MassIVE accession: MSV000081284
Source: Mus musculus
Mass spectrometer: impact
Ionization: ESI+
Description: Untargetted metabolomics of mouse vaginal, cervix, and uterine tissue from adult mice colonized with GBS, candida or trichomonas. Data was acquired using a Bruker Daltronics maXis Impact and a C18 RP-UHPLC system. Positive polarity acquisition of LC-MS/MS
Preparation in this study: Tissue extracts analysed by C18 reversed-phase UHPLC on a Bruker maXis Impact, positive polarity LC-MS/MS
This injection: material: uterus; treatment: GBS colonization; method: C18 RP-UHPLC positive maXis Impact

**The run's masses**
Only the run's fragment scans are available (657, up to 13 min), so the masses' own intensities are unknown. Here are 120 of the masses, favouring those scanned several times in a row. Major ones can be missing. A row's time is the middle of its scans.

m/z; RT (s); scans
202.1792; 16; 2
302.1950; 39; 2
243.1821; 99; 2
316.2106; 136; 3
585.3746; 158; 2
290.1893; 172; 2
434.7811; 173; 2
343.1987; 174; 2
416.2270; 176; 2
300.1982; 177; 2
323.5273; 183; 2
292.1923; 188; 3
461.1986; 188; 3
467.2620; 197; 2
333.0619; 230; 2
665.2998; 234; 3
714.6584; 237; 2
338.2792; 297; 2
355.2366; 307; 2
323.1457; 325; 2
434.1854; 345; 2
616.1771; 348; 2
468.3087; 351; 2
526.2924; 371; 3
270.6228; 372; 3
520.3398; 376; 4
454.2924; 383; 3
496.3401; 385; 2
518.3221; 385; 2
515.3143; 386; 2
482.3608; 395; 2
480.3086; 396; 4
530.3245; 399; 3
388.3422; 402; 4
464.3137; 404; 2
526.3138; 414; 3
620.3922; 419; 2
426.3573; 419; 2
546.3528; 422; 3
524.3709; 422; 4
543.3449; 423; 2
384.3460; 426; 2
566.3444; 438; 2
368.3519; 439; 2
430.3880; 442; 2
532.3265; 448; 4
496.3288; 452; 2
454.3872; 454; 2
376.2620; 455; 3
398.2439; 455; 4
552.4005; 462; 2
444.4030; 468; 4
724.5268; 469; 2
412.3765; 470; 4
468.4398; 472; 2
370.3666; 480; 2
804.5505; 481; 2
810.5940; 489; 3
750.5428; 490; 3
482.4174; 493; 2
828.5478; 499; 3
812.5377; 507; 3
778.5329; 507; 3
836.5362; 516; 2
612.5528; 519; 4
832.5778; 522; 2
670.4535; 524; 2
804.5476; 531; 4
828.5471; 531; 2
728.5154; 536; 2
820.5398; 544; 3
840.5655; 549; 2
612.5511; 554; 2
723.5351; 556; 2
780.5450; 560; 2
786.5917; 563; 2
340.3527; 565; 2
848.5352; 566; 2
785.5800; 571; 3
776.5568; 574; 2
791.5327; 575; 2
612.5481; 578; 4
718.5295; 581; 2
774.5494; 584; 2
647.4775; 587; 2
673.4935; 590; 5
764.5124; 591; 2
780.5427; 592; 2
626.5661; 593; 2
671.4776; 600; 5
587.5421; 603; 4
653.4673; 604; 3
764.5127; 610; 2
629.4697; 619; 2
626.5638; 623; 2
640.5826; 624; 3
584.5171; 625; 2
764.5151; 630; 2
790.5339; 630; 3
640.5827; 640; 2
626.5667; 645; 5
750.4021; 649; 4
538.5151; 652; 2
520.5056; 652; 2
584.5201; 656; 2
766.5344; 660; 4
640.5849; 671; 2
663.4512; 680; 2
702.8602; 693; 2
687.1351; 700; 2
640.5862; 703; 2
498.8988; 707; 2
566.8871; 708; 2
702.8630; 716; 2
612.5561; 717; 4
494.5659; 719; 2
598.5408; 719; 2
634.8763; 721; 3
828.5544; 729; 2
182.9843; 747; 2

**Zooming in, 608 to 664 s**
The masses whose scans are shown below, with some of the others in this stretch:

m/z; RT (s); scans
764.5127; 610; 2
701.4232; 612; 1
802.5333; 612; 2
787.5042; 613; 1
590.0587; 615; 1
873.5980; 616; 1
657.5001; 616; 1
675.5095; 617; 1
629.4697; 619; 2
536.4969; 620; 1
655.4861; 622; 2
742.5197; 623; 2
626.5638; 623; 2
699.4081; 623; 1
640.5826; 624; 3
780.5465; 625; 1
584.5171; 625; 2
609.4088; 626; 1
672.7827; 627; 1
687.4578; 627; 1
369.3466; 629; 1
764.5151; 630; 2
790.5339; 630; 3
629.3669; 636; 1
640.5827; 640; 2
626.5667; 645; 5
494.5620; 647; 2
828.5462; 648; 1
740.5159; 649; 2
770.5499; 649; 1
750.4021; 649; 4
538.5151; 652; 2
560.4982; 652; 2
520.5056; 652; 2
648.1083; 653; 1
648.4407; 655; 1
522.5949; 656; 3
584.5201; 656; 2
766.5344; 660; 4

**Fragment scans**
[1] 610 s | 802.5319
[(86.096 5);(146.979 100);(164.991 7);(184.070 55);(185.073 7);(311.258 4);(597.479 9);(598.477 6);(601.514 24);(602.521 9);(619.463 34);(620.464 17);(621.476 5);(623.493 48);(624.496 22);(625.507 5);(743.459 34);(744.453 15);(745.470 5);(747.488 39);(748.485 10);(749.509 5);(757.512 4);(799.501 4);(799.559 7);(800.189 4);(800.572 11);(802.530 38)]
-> Losses from the precursor: C3H9N to 743.459. By mass alone: 86.096 C5H12N+.

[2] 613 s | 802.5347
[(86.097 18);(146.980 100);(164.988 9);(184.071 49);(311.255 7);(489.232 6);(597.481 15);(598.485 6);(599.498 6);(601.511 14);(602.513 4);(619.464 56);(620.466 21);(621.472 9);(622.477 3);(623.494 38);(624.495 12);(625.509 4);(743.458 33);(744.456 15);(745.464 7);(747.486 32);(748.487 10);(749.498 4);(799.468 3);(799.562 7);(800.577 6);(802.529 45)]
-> Losses from the precursor: C3H9N to 743.458. By mass alone: 86.097 C5H12N+.

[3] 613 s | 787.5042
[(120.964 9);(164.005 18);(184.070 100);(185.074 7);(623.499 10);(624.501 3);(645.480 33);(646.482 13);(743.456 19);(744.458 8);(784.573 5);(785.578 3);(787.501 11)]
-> Ion formula probably C43H74NNaO8P+. The selected precursor is its M+1 isotope peak.

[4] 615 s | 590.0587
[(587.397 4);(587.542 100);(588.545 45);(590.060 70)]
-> Likely inorganic or metal-containing ion.

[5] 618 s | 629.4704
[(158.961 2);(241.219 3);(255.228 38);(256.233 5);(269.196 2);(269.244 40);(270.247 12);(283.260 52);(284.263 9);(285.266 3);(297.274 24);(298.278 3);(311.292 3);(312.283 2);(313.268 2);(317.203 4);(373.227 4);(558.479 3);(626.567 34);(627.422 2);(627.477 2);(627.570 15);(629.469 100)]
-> Ion formula probably C37H66NaO6+. This scan alone may not settle the call. Some main peaks are unassigned, so the spectrum may be mixed.

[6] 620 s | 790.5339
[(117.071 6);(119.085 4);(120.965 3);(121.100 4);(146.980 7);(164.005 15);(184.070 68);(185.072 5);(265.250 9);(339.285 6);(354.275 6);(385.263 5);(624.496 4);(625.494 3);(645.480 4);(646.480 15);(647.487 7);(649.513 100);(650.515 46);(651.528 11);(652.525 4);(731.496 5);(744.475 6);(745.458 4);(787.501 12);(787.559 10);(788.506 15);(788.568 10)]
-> Ion formula C45H77NO8P+; adduct and structure open. This scan alone may not settle the call.

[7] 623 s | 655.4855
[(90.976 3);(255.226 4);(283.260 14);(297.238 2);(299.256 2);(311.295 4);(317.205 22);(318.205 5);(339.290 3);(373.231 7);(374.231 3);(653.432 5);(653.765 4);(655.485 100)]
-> Ion formula probably C39H68NaO6+. This scan alone may not settle the call.

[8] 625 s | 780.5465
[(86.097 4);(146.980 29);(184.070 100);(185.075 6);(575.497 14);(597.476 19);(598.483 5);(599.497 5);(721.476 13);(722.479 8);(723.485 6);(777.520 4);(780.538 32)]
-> Ion formula probably C42H80NNaO8P+. Class: Glycerophospholipids.
Peak formulas, by exact mass:
- 721.476 C39H71NaO8P+ loss of C3H9N

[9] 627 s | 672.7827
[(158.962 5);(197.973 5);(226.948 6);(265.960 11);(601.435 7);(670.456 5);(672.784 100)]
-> Likely inorganic or metal-containing ion. This scan alone may not settle the call.

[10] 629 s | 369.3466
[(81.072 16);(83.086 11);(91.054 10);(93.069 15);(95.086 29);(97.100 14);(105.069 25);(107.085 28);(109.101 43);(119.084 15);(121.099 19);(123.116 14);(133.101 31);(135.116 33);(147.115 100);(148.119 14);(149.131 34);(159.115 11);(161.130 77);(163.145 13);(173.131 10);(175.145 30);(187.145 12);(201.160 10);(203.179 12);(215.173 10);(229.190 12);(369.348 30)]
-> By mass alone: 133.101 C10H13+, 109.101 C8H13+, 97.100 C7H13+, 95.086 C7H11+, 91.054 C7H7+, 83.086 C6H11+.

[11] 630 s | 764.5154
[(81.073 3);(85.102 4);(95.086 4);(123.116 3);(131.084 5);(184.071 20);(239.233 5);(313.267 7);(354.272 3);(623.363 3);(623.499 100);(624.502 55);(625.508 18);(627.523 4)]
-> Ion formula C43H75NO8P+; adduct and structure open. This scan alone may not settle the call.

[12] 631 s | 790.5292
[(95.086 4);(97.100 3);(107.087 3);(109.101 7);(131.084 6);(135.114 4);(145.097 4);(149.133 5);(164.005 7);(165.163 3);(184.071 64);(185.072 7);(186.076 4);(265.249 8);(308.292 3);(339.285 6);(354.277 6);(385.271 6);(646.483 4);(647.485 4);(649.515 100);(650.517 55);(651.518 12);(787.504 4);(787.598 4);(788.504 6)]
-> By mass alone: 149.133 C11H17+, 109.101 C8H13+.

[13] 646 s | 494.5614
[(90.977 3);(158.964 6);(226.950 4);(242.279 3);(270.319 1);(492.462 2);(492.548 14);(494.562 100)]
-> Likely inorganic or metal-containing ion.

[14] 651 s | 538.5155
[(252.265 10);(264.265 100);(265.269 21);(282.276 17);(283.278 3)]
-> Ion formula C34H68NO3+; adduct and structure open. This scan alone may not settle the call. Some main peaks are unassigned, so the spectrum may be mixed.

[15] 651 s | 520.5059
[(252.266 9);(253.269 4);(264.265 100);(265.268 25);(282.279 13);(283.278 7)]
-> Ion formula probably C34H66NO2+. Another ion of the same compound would help confirm this. Some main peaks are unassigned, so the spectrum may be mixed.

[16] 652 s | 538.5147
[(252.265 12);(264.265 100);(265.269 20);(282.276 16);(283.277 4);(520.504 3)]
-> Ion formula probably C34H68NO3+. This scan alone may not settle the call. Some main peaks are unassigned, so the spectrum may be mixed.

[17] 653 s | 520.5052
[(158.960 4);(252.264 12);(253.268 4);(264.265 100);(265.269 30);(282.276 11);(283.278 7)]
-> Ion formula probably C34H66NO2+. Another ion of the same compound would help confirm this. Some main peaks are unassigned, so the spectrum may be mixed.

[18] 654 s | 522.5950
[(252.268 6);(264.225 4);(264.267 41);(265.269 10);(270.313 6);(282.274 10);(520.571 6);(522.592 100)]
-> Tentative formulas, best first: C36H76N+, score 0.56.

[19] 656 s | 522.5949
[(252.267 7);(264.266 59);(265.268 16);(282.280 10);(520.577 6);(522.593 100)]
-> Ion formula C36H76N+; adduct and structure open. This scan alone may not settle the call.

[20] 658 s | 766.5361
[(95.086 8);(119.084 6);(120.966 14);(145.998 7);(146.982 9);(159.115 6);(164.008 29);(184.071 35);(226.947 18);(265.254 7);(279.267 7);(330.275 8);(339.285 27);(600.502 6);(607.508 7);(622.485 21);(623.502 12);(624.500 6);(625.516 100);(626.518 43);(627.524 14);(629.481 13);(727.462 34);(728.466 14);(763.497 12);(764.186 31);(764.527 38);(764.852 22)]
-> Ion formula C43H77NO8P+; adduct and structure open.

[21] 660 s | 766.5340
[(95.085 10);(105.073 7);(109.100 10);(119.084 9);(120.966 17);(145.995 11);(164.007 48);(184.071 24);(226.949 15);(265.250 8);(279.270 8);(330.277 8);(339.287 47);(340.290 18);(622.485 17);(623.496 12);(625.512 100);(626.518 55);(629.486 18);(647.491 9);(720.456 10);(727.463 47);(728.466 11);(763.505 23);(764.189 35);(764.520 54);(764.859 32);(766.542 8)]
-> Ion formula probably C43H77NO8P+.

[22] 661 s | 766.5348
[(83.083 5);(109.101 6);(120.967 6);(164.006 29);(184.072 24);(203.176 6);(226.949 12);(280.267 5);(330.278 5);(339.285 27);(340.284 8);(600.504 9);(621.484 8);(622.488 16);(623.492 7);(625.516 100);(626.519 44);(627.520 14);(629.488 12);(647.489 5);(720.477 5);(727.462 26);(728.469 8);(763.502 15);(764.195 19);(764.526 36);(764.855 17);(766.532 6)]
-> Ion formula C43H77NO8P+; adduct and structure open.

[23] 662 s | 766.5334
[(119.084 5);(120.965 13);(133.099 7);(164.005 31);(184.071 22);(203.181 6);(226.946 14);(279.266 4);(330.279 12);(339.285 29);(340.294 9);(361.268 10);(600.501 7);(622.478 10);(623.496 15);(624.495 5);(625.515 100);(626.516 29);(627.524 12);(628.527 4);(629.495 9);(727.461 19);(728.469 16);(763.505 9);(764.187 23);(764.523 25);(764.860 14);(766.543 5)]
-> Ion formula probably C43H77NO8P+.

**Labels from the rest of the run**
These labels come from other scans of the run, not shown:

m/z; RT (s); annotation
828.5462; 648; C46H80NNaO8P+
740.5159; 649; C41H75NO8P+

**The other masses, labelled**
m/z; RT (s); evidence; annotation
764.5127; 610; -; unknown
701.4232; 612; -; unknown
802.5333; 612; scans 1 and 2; unknown
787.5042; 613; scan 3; perhaps an isotope peak of C43H74NNaO8P+
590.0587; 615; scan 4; probably an inorganic or metal-containing ion
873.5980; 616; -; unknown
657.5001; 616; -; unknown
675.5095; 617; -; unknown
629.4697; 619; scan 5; tentatively C37H66NaO6+ (the spectrum may be mixed)
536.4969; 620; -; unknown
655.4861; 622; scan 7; tentatively C39H68NaO6+
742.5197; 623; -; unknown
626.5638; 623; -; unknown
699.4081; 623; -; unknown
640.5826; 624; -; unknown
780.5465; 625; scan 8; tentatively C42H80NNaO8P+
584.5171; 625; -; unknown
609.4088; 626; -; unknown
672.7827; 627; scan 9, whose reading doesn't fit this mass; unknown
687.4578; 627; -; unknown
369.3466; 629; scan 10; unknown
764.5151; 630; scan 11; probably C43H75NO8P+
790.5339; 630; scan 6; probably C45H77NO8P+
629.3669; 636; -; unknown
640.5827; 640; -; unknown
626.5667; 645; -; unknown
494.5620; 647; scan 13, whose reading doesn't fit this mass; unknown
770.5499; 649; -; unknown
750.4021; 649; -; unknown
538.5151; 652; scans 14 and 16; probably C34H68NO3+ (the spectrum may be mixed)
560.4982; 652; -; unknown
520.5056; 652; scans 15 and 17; tentatively C34H66NO2+ (the spectrum may be mixed)
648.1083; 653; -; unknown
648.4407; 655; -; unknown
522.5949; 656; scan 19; probably C36H76N+
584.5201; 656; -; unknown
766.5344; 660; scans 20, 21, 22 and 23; probably C43H77NO8P+